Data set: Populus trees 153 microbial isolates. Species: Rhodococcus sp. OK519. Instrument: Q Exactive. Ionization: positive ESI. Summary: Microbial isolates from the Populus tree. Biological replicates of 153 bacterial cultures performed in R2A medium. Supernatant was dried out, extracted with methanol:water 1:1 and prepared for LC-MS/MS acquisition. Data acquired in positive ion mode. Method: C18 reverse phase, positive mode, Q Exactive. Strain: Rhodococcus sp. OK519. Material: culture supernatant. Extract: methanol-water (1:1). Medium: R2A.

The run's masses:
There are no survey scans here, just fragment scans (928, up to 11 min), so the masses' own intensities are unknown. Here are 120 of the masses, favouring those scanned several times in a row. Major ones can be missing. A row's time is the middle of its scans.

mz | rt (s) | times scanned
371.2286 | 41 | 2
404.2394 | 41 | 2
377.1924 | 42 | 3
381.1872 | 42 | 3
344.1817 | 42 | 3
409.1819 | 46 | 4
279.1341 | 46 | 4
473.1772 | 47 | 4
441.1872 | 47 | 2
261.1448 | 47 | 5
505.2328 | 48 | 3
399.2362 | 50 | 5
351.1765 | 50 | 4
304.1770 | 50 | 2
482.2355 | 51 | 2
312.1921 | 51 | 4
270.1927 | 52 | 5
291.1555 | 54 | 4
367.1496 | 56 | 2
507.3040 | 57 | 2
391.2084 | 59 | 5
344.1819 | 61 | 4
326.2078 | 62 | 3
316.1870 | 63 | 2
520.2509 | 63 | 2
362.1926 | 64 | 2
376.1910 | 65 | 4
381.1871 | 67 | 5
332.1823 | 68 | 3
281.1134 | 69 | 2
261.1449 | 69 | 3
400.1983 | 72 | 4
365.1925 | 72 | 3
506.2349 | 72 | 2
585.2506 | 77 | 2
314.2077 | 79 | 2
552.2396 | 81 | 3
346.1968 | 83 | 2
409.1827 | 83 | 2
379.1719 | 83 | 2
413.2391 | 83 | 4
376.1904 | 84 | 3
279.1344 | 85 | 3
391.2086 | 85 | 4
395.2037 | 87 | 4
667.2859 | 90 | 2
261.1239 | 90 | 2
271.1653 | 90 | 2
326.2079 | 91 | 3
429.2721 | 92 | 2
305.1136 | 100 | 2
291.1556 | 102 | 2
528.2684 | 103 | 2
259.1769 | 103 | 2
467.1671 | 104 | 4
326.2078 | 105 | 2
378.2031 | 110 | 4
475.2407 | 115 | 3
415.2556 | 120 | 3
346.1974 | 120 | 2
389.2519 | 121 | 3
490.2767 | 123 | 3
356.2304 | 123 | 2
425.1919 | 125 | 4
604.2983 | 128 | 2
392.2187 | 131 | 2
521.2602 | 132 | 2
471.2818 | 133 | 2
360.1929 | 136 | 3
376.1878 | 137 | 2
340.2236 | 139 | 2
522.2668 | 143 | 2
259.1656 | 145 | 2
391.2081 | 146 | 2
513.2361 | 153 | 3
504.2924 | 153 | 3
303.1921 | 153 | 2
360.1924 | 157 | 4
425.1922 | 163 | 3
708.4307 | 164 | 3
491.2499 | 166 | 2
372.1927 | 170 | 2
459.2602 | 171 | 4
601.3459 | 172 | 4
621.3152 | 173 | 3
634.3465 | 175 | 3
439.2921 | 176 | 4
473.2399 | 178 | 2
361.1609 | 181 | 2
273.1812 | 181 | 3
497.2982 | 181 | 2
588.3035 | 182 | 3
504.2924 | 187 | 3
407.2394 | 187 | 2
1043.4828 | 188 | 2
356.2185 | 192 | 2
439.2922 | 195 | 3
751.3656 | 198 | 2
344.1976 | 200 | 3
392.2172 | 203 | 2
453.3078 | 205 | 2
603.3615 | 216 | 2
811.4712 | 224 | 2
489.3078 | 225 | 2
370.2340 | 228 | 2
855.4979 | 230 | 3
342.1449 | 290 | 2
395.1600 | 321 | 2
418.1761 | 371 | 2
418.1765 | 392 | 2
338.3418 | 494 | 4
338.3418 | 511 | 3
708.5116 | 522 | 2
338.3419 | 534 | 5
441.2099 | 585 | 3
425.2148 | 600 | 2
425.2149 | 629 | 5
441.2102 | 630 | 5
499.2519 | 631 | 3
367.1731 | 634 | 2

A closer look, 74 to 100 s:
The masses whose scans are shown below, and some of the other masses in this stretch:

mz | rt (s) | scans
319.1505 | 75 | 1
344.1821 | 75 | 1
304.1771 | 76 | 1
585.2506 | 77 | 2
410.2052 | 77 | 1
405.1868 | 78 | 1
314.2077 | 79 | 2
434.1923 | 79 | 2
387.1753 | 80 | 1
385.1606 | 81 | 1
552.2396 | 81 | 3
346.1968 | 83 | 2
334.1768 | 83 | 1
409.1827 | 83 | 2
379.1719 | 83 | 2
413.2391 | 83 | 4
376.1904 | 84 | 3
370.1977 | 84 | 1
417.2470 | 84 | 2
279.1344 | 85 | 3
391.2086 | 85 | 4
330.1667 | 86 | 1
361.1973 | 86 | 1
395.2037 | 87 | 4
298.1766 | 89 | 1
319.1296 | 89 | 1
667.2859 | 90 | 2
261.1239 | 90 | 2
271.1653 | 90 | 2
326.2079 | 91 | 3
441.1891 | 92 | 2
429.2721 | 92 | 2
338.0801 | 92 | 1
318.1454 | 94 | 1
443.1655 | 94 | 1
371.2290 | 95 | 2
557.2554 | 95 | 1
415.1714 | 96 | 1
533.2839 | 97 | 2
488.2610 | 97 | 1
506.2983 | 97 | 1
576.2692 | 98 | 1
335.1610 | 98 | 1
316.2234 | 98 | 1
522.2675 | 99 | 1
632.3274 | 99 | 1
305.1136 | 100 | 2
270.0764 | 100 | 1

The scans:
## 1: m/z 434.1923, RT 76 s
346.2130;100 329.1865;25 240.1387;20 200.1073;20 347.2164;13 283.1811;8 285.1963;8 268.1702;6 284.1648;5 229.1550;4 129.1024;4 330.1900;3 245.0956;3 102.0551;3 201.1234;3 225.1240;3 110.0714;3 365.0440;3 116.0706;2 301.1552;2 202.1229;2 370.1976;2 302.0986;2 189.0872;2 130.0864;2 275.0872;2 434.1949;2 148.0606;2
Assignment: Best ion formula, uncertain: C21H28N3O7+.
Peak formulas, by exact mass:
200.1073 C13H14NO+
240.1387 C16H18NO+ loss of C5H10N2O6
268.1702 C18H22NO+ loss of C3H6N2O6
283.1811 C18H23N2O+ loss of C3H5NO6
284.1648 C18H22NO2+ loss of C3H6N2O5
285.1963 C18H25N2O+ loss of C3H3NO6
329.1865 C19H25N2O3+ loss of C2H3NO4
346.2130 C19H28N3O3+ loss of C2O4
434.1949 C21H28N3O7+ (precursor)

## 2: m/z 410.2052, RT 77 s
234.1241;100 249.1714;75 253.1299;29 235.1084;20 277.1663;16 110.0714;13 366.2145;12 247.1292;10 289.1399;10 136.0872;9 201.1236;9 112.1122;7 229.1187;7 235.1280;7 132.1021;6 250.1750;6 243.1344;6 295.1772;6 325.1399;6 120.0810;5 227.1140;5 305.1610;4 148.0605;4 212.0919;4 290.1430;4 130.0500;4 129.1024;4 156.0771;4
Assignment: Losses from the precursor: CO2 to 366.2145. Fragments with one fitting formula: 136.0872 C7H10N3+, 132.1021 C6H14NO2+, 112.1122 C7H14N+, 110.0714 C5H8N3+.

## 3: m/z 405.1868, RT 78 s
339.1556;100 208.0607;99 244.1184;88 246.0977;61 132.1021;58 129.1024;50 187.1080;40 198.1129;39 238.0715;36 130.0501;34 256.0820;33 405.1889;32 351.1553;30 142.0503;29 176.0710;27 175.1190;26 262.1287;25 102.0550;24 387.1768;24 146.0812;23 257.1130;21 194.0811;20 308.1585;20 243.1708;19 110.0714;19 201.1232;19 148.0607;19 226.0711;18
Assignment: C17H29N2O9+; most likely C17H28N2O9 as [M+H]+. No structure assigned. Class: Carboxylic acids and derivatives.
Peak formulas, by exact mass:
102.0550 C4H8NO2+
130.0501 C5H8NO3+
132.1021 C6H14NO2+
142.0503 C6H8NO3+
146.0812 C6H12NO3+
148.0607 C5H10NO4+
176.0710 C10H10NO2+
187.1080 C8H15N2O3+
194.0811 C10H12NO3+
198.1129 C10H16NO3+
201.1232 C9H17N2O3+
208.0607 C10H10NO4+
226.0711 C10H12NO5+ loss of C7H17NO4
243.1708 C12H23N2O3+ loss of C5H6O6
244.1184 C11H18NO5+ loss of C6H11NO4
246.0977 C10H16NO6+ loss of C7H13NO3
256.0820 C11H14NO6+ loss of C6H15NO3
257.1130 C11H17N2O5+ loss of C6H12O4
262.1287 C11H20NO6+ loss of C6H9NO3
339.1556 C16H23N2O6+
351.1553 C17H23N2O6+ loss of 3 H2O
387.1768 C17H27N2O8+ loss of H2O
405.1889 C17H29N2O9+ (precursor)

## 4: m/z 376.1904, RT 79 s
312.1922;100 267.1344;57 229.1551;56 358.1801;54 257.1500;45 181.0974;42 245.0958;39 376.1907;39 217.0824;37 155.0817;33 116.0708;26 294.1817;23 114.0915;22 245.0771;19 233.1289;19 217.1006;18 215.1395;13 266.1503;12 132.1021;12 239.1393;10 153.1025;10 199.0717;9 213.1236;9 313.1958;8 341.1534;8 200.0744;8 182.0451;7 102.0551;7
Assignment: C16H30N3O5S+; most likely C16H29N3O5S as [M+H]+. No structure assigned.
Peak formulas, by exact mass:
102.0551 C4H8NO2+
114.0915 C6H12NO+
116.0708 C5H10NO2+
132.1021 C6H14NO2+
153.1025 C8H13N2O+
155.0817 C7H11N2O2+
181.0974 C9H13N2O2+ loss of C7H17NO3S
182.0451 C8H8NO4+
199.0717 C8H11N2O4+ loss of C8H19NOS
200.0744 C9H14NO2S+ loss of C7H16N2O3
213.1236 C10H17N2O3+ loss of C6H13NO2S
215.1395 C10H19N2O3+ loss of C6H11NO2S
217.0824 C8H13N2O5+ loss of C8H17NS
217.1006 C9H17N2O2S+ loss of C7H13NO3
229.1551 C11H21N2O3+ loss of C5H9NO2S
233.1289 C13H17N2O2+
239.1393 C12H19N2O3+ loss of C4H11NO2S
245.0958 C10H17N2O3S+ loss of C6H13NO2
257.1500 C12H21N2O4+ loss of C4H9NOS
266.1503 C13H20N3O3+
267.1344 C13H19N2O4+
294.1817 C15H24N3O3+
312.1922 C15H26N3O4+ loss of CH4OS
341.1534 C16H25N2O4S+ loss of H2O + NH3
358.1801 C16H28N3O4S+ loss of H2O
376.1907 C16H30N3O5S+ (precursor)

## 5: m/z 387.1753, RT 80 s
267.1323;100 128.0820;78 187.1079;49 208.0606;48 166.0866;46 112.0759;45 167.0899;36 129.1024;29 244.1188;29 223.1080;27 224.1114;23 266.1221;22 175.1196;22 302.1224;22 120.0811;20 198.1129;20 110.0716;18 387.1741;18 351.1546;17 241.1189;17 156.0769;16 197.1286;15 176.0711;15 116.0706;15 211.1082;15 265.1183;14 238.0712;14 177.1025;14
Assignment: Elutes with scan 3, and the two masses fit one molecule, C17H28N2O9, as [M+H]+ there and [M+H-H2O]+ here. From this scan alone: Losses from the precursor: 2 H2O to 351.1546. Fragments with one fitting formula: 166.0866 C9H12NO2+, 156.0769 C6H10N3O2+, 128.0820 C5H10N3O+, 116.0706 C5H10NO2+, 112.0759 C6H10NO+, 110.0716 C5H8N3+. Possible markers: 110.0716 (histidine immonium).

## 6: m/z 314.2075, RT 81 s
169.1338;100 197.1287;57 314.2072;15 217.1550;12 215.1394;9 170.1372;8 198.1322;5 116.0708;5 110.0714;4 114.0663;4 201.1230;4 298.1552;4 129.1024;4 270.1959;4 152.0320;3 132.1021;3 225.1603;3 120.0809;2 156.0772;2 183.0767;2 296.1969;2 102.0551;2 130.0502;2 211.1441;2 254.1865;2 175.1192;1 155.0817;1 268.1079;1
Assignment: [M+H]+ of C15H27N3O4; probably Pro-Val-Val, CC(C)C(NC(=O)C(NC(=O)C1CCCN1)C(C)C)C(=O)O or a near isomer. Class: Polypeptides.
Peak formulas, by exact mass:
110.0714 C5H8N3+
114.0663 C4H8N3O+
116.0708 C5H10NO2+ loss of C10H18N2O2
169.1338 C9H17N2O+ loss of C6H11NO3
197.1287 C10H17N2O2+ loss of C5H11NO2
215.1394 C10H19N2O3+ loss of C5H9NO
217.1550 C10H21N2O3+ loss of C5H7NO
314.2072 C15H28N3O4+ (precursor)

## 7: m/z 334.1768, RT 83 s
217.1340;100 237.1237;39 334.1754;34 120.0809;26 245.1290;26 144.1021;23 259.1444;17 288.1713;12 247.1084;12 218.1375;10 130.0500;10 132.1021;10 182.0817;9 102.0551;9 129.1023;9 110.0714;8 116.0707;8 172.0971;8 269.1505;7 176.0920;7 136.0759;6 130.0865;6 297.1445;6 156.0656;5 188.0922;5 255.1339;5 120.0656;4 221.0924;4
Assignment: Losses from the precursor: CH2O2 to 288.1713, C2H5NO2 to 259.1444. Ranked ion formulas (unconfirmed): C17H24N3O4+, score 0.89. Top candidate: [M+H]+ of C17H23N3O4. If C17H24N3O4+: assigned product ions: 288.1713 C16H22N3O2+, 269.1505 C13H21N2O4+, 259.1444 C15H19N2O2+, 255.1339 C12H19N2O4+, 247.1084 C13H15N2O3+, 245.1290 C14H17N2O2+, 237.1237 C12H17N2O3+, 221.0924 C11H13N2O3+, 217.1340 C13H17N2O+, 188.0922 C8H14NO4+, 182.0817 C9H12NO3+, 176.0920 C7H14NO4+, 172.0971 C8H14NO3+, 156.0656 C7H10NO3+, 144.1021 C7H14NO2+, 136.0759 C8H10NO+, 132.1021 C6H14NO2+, 130.0865 C6H12NO2+, 130.0500 C5H8NO3+, 116.0707 C5H10NO2+, 110.0714 C5H8N3+, 102.0551 C4H8NO2+.

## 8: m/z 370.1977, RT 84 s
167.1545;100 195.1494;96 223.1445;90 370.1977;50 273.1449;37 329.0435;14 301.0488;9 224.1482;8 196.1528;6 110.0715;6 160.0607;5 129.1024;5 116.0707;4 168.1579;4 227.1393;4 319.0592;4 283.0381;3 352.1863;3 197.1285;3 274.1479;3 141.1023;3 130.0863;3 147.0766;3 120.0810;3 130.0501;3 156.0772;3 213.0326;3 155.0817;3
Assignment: C17H28N3O6+; most likely C17H27N3O6 as [M+H]+. No structure assigned.
Peak formulas, by exact mass:
110.0715 C5H8N3+
116.0707 C5H10NO2+
160.0607 C6H10NO4+
167.1545 C10H19N2+
195.1494 C11H19N2O+ loss of C6H9NO5
223.1445 C12H19N2O2+ loss of C5H9NO4
273.1449 C12H21N2O5+ loss of C5H7NO
370.1977 C17H28N3O6+ (precursor)

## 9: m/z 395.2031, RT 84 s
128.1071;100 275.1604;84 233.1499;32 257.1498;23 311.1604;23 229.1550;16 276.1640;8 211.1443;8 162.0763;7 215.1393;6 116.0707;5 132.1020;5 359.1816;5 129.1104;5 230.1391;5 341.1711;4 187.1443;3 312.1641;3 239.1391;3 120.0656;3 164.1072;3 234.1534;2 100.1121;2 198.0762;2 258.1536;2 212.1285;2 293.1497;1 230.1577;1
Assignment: Best ion formula, uncertain: C16H31N2O9+. Another ion of the same compound would help confirm this.
Peak formulas, by exact mass:
116.0707 C5H10NO2+
128.1071 C7H14NO+
132.1020 C6H14NO2+
162.0763 C6H12NO4+
211.1443 C11H19N2O2+ loss of C5H12O7
215.1393 C10H19N2O3+ loss of C6H12O6
229.1550 C11H21N2O3+ loss of C5H10O6
230.1391 C11H20NO4+ loss of C5H11NO5
233.1499 C10H21N2O4+ loss of C6H10O5
257.1498 C12H21N2O4+ loss of C4H10O5
275.1604 C12H23N2O5+ loss of C4H8O4
311.1604 C15H23N2O5+
359.1816 C16H27N2O7+ loss of 2 H2O

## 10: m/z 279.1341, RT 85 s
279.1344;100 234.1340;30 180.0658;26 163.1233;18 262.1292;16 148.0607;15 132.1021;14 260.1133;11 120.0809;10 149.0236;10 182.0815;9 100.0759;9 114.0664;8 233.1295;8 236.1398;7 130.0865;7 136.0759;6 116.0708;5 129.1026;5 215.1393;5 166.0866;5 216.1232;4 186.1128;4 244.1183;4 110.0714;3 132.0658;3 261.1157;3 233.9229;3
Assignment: C14H19N2O4+; most likely C14H18N2O4 as [M+H]+. No structure assigned. Class: Carboxylic acids and derivatives. A better scan would help confirm this.
Peak formulas, by exact mass:
100.0759 C5H10NO+ loss of C9H9NO3
116.0708 C5H10NO2+ loss of C9H9NO2
130.0865 C6H12NO2+ loss of C8H7NO2
132.0658 C5H10NO3+ loss of C9H9NO
132.1021 C6H14NO2+ loss of C8H5NO2
136.0759 C8H10NO+ loss of C6H9NO3
148.0607 C5H10NO4+ loss of C9H9N
149.0236 C8H5O3+ loss of C6H14N2O
163.1233 C10H15N2+ loss of C4H4O4
166.0866 C9H12NO2+ loss of C5H7NO2
180.0658 C9H10NO3+ loss of C5H9NO
182.0815 C9H12NO3+ loss of C5H7NO
186.1128 C9H16NO3+ loss of C5H3NO
233.1295 C13H17N2O2+ loss of CH2O2
279.1344 C14H19N2O4+ (precursor)

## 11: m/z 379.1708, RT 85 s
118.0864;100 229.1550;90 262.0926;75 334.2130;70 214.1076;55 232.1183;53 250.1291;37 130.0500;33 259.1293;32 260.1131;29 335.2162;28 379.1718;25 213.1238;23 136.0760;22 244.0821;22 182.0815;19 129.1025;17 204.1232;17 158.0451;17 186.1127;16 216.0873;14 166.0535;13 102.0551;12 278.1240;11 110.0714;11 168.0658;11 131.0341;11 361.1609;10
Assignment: Best ion formula, uncertain: C15H27N2O9+.
Peak formulas, by exact mass:
102.0551 C4H8NO2+
118.0864 C5H12NO2+
130.0500 C5H8NO3+
131.0341 C5H7O4+
136.0760 C8H10NO+
158.0451 C6H8NO4+
166.0535 C11H6N2+•
168.0658 C8H10NO3+
182.0815 C9H12NO3+ loss of C6H15NO6
186.1127 C9H16NO3+ loss of C6H11NO6
204.1232 C9H18NO4+ loss of C6H9NO5
213.1238 C10H17N2O3+ loss of C5H10O6
214.1076 C10H16NO4+ loss of C5H11NO5
216.0873 C9H14NO5+ loss of C6H13NO4
229.1550 C11H21N2O3+ loss of C4H6O6
232.1183 C10H18NO5+ loss of C5H9NO4
244.0821 C10H14NO6+ loss of C5H13NO3
250.1291 C10H20NO6+ loss of C5H7NO3
259.1293 C11H19N2O5+ loss of C4H8O4
260.1131 C11H18NO6+ loss of C4H9NO3
262.0926 C10H16NO7+ loss of C5H11NO2
278.1240 C11H20NO7+ loss of C4H7NO2
361.1609 C15H25N2O8+ loss of H2O
379.1718 C15H27N2O9+ (precursor)

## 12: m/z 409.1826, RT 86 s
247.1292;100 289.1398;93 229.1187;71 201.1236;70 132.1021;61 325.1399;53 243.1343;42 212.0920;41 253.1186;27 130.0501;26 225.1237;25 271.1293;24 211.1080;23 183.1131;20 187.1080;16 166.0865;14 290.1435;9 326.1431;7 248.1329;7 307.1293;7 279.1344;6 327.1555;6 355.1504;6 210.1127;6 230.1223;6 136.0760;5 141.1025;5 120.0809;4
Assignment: C16H29N2O10+; most likely C16H28N2O10 as [M+H]+. No structure assigned.
Peak formulas, by exact mass:
130.0501 C5H8NO3+
132.1021 C6H14NO2+
136.0760 C8H10NO+
141.1025 C7H13N2O+
166.0865 C9H12NO2+
183.1131 C9H15N2O2+
187.1080 C8H15N2O3+
201.1236 C9H17N2O3+
210.1127 C11H16NO3+ loss of C5H13NO7
211.1080 C10H15N2O3+ loss of C6H14O7
212.0920 C10H14NO4+ loss of C6H15NO6
225.1237 C11H17N2O3+ loss of C5H12O7
229.1187 C10H17N2O4+ loss of C6H12O6
243.1343 C11H19N2O4+ loss of C5H10O6
247.1292 C10H19N2O5+ loss of C6H10O5
271.1293 C12H19N2O5+ loss of C4H10O5
279.1344 C14H19N2O4+
289.1398 C12H21N2O6+ loss of C4H8O4
307.1293 C15H19N2O5+
325.1399 C15H21N2O6+
327.1555 C15H23N2O6+
355.1504 C16H23N2O7+ loss of 3 H2O

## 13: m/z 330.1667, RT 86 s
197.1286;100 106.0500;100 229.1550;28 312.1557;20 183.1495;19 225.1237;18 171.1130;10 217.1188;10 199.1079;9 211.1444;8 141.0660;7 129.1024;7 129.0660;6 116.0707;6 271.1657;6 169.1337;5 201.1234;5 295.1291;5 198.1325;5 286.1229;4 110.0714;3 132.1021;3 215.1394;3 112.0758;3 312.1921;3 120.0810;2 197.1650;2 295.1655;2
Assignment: C14H24N3O6+; most likely C14H23N3O6 as [M+H]+. No structure assigned.
Peak formulas, by exact mass:
106.0500 C3H8NO3+
116.0707 C5H10NO2+
129.0660 C5H9N2O2+
141.0660 C6H9N2O2+ loss of C8H15NO4
169.1337 C9H17N2O+ loss of C5H7NO5
171.1130 C8H15N2O2+ loss of C6H9NO4
183.1495 C10H19N2O+ loss of C4H5NO5
197.1286 C10H17N2O2+ loss of C4H7NO4
199.1079 C9H15N2O3+ loss of C5H9NO3
201.1234 C9H17N2O3+ loss of C5H7NO3
211.1444 C11H19N2O2+ loss of C3H5NO4
217.1188 C9H17N2O4+ loss of C5H7NO2
225.1237 C11H17N2O3+ loss of C3H7NO3
229.1550 C11H21N2O3+ loss of C3H3NO3
271.1657 C13H23N2O4+ loss of CHNO2
295.1291 C14H19N2O5+ loss of H2O + NH3
312.1557 C14H22N3O5+ loss of H2O

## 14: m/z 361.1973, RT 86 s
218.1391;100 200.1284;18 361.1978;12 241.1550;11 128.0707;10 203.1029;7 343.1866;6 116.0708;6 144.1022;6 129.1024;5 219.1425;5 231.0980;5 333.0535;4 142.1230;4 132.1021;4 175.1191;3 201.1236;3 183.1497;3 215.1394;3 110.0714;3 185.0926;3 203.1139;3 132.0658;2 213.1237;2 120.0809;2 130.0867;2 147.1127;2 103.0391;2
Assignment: Formula C16H28N2O7 ([M+H]+), rings plus double bonds: 4. No structure assigned.
Peak formulas, by exact mass:
116.0708 C5H10NO2+
128.0707 C6H10NO2+
144.1022 C7H14NO2+
200.1284 C10H18NO3+ loss of C6H11NO4
203.1029 C8H15N2O4+ loss of C8H14O3
218.1391 C10H20NO4+ loss of C6H9NO3
231.0980 C9H15N2O5+ loss of C7H14O2
241.1550 C12H21N2O3+ loss of C4H8O4
343.1866 C16H27N2O6+ loss of H2O
361.1978 C16H29N2O7+ (precursor)

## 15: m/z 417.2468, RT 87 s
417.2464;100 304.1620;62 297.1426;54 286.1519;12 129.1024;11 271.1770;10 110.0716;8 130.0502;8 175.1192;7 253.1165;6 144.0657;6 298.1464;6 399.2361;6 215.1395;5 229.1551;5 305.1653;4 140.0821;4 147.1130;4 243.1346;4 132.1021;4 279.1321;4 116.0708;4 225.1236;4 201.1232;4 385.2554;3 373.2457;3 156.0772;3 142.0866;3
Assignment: Best ion formula, uncertain: C17H33N6O6+. A better scan would help confirm this.
Peak formulas, by exact mass:
110.0716 C5H8N3+
116.0708 C5H10NO2+
130.0502 C5H8NO3+
132.1021 C6H14NO2+
140.0821 C6H10N3O+
142.0866 C7H12NO2+
144.0657 C6H10NO3+
147.1130 C6H15N2O2+
156.0772 C6H10N3O2+
175.1192 C6H15N4O2+
201.1232 C9H17N2O3+
215.1395 C10H19N2O3+
225.1236 C11H17N2O3+ loss of C6H16N4O3
229.1551 C11H21N2O3+ loss of C6H12N4O3
243.1346 C11H19N2O4+ loss of C6H14N4O2
253.1165 C10H15N5O3+•
271.1770 C12H23N4O3+ loss of C5H10N2O3
286.1519 C11H20N5O4+ loss of C6H13NO2
297.1426 C12H19N5O4+•
304.1620 C11H22N5O5+ loss of C6H11NO
399.2361 C17H31N6O5+ loss of H2O
417.2464 C17H33N6O6+ (precursor)

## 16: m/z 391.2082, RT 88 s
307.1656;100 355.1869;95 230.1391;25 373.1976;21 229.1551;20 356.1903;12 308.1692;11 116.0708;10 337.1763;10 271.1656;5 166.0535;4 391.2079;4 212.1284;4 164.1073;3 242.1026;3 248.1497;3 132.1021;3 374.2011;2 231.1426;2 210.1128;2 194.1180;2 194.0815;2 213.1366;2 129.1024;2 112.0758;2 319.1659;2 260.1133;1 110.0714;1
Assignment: Best ion formula, uncertain: C17H31N2O8+.
Peak formulas, by exact mass:
116.0708 C5H10NO2+
229.1551 C11H21N2O3+ loss of C6H10O5
230.1391 C11H20NO4+ loss of C6H11NO4
271.1656 C13H23N2O4+ loss of C4H8O4
307.1656 C16H23N2O4+
337.1763 C17H25N2O5+ loss of 3 H2O
355.1869 C17H27N2O6+ loss of 2 H2O
373.1976 C17H29N2O7+ loss of H2O
391.2079 C17H31N2O8+ (precursor)

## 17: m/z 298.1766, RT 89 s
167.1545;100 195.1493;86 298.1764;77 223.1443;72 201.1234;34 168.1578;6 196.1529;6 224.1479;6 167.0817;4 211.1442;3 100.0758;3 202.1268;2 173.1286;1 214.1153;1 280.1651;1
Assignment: Best ion formula, uncertain: C14H24N3O4+.
Peak formulas, by exact mass:
167.1545 C10H19N2+ loss of C4H5NO4
195.1493 C11H19N2O+ loss of C3H5NO3
201.1234 C9H17N2O3+ loss of C5H7NO
223.1443 C12H19N2O2+ loss of C2H5NO2
298.1764 C14H24N3O4+ (precursor)

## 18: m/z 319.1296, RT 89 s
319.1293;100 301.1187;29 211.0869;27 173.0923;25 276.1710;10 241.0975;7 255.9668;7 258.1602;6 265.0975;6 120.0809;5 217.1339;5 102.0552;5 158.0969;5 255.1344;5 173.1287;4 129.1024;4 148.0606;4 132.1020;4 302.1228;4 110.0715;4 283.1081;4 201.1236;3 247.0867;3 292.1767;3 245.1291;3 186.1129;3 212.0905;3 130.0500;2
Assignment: Best ion formula, uncertain: C16H19N2O5+.
Peak formulas, by exact mass:
102.0552 C4H8NO2+
130.0500 C5H8NO3+ loss of C11H11NO2
132.1020 C6H14NO2+ loss of C10H5NO3
148.0606 C5H10NO4+ loss of C11H9NO
158.0969 C11H12N+ loss of C5H7NO5
173.0923 C7H13N2O3+ loss of C9H6O2
211.0869 C13H11N2O+ loss of C3H8O4
217.1339 C13H17N2O+ loss of C3H2O4
241.0975 C14H13N2O2+ loss of C2H6O3
245.1291 C14H17N2O2+ loss of C2H2O3
247.0867 C16H11N2O+
265.0975 C16H13N2O2+ loss of 3 H2O
283.1081 C16H15N2O3+ loss of 2 H2O
301.1187 C16H17N2O4+ loss of H2O
319.1293 C16H19N2O5+ (precursor)

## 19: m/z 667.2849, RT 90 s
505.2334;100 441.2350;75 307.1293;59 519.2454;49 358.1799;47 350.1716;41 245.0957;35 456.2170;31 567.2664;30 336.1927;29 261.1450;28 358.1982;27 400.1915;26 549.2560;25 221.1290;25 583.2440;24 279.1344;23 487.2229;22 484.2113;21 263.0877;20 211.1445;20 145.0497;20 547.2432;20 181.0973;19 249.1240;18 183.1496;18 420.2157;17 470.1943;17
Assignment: Losses from the precursor: C6H10O5 to 505.2334, C6H12O6 to 487.2229. Fragments with one fitting formula: 145.0497 C6H9O4+.

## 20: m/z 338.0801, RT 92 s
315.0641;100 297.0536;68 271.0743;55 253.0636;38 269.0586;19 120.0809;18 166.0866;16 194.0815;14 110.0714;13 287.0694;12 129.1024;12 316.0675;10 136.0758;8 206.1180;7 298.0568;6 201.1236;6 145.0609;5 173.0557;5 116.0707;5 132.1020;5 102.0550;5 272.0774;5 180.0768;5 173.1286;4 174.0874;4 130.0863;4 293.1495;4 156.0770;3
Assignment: Fragments with one fitting formula: 166.0866 C9H12NO2+, 136.0758 C8H10NO+, 110.0714 C5H8N3+.

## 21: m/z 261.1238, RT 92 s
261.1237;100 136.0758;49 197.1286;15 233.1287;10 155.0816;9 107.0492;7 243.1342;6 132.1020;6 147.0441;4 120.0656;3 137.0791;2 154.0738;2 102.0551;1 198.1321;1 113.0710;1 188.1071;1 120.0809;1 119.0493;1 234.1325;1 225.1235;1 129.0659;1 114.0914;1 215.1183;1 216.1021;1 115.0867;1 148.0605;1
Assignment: Elutes with scan 10, and together they fit one molecule, C14H18N2O4, as [M+H]+ there and [M+H-H2O]+ here. From this scan alone: [M+H]+ of C14H16N2O3; probably cyclo(tyrosyl-prolyl), O=C1NC(Cc2ccc(O)cc2)C(=O)N2CCCC12 or a near isomer. Class: Carboxylic acids and derivatives.
Peak formulas, by exact mass:
107.0492 C7H7O+ loss of C7H10N2O2
136.0758 C8H10NO+ loss of C6H7NO2
147.0441 C9H7O2+ loss of C5H10N2O
155.0816 C7H11N2O2+ loss of C7H6O
233.1287 C13H17N2O2+ loss of CO
261.1237 C14H17N2O3+ (precursor)

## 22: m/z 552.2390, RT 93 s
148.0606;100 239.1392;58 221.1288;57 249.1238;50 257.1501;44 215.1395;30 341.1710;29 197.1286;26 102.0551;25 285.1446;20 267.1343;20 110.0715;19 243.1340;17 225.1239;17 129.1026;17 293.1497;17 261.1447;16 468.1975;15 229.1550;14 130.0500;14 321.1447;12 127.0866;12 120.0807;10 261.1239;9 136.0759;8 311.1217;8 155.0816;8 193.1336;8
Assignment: C22H38N3O13+; most likely C22H37N3O13 as [M+H]+. No structure assigned.
Peak formulas, by exact mass:
102.0551 C4H8NO2+
110.0715 C5H8N3+
127.0866 C6H11N2O+
130.0500 C5H8NO3+
136.0759 C8H10NO+
148.0606 C5H10NO4+
155.0816 C7H11N2O2+
193.1336 C11H17N2O+
197.1286 C10H17N2O2+
215.1395 C10H19N2O3+
221.1288 C12H17N2O2+
225.1239 C11H17N2O3+
229.1550 C11H21N2O3+
239.1392 C12H19N2O3+
243.1340 C11H19N2O4+
249.1238 C13H17N2O3+
257.1501 C12H21N2O4+
261.1239 C14H17N2O3+
261.1447 C11H21N2O5+
267.1343 C13H19N2O4+
285.1446 C13H21N2O5+
293.1497 C15H21N2O4+
341.1710 C16H25N2O6+
468.1975 C21H30N3O9+

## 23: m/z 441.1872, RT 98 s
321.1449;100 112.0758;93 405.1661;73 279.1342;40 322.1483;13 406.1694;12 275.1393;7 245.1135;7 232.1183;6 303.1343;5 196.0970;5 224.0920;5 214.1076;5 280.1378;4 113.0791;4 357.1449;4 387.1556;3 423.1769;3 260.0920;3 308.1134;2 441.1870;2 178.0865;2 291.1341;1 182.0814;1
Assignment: C20H29N2O9+; most likely C20H28N2O9 as [M+H]+. No structure assigned. Class: Carboxylic acids and derivatives.
Peak formulas, by exact mass:
112.0758 C6H10NO+
196.0970 C10H14NO3+
214.1076 C10H16NO4+
224.0920 C11H14NO4+
232.1183 C10H18NO5+
245.1135 C10H17N2O5+ loss of C10H12O4
275.1393 C15H19N2O3+ loss of C5H10O6
279.1342 C14H19N2O4+ loss of C6H10O5
303.1343 C16H19N2O4+ loss of C4H10O5
321.1449 C16H21N2O5+ loss of C4H8O4
405.1661 C20H25N2O7+ loss of 2 H2O
441.1870 C20H29N2O9+ (precursor)

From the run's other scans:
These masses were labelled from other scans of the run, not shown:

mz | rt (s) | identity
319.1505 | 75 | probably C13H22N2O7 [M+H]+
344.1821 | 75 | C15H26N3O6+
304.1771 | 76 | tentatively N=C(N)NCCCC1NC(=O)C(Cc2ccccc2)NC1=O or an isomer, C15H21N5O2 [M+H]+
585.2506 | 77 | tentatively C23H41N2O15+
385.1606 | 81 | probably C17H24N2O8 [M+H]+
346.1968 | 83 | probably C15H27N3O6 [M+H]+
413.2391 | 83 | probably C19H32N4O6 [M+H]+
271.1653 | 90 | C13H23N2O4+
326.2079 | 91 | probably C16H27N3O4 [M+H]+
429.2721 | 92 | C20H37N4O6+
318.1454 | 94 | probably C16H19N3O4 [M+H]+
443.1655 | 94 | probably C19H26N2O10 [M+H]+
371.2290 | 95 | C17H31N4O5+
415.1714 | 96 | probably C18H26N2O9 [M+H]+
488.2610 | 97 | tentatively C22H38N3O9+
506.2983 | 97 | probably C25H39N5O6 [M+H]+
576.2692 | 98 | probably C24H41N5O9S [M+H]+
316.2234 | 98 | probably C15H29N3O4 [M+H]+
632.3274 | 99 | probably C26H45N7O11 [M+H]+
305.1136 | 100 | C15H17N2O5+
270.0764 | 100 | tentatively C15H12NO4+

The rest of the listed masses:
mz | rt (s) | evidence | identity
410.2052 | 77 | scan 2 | unknown
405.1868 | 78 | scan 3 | probably C17H28N2O9 [M+H]+
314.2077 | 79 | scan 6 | likely Pro-Val-Val or an isomer, C15H27N3O4 [M+H]+
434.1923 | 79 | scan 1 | tentatively C21H28N3O7+
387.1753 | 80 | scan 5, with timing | probably [M+H-H2O]+ of the molecule that gives 405.1868 (C17H28N2O9)
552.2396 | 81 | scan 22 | probably C22H37N3O13 [M+H]+
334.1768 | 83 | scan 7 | unknown
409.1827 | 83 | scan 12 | probably C16H28N2O10 [M+H]+
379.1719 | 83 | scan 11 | tentatively C15H27N2O9+
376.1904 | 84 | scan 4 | probably C16H29N3O5S [M+H]+
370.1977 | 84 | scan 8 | probably C17H27N3O6 [M+H]+
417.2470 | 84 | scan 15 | tentatively C17H33N6O6+
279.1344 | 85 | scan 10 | probably C14H18N2O4 [M+H]+
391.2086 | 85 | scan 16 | tentatively C17H31N2O8+
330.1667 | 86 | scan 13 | probably C14H23N3O6 [M+H]+
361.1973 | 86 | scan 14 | probably C16H28N2O7 [M+H]+
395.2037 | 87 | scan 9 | tentatively C16H31N2O9+
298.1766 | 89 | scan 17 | tentatively C14H24N3O4+
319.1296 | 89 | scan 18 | tentatively C16H19N2O5+
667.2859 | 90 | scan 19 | unknown
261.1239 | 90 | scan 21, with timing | likely cyclo(tyrosyl-prolyl) or an isomer, C14H16N2O3 [M+H]+, though it may just be [M+H-H2O]+ of the molecule that gives 279.1344 (C14H18N2O4)
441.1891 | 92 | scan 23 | probably C20H28N2O9 [M+H]+
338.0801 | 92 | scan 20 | unknown
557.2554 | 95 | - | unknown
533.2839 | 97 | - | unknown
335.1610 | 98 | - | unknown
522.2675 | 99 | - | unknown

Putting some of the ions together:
- At 78 s, 2 masses probably come from one molecule, C17H28N2O9: 405.1868 [M+H]+ and 387.1753 [M+H-H2O]+.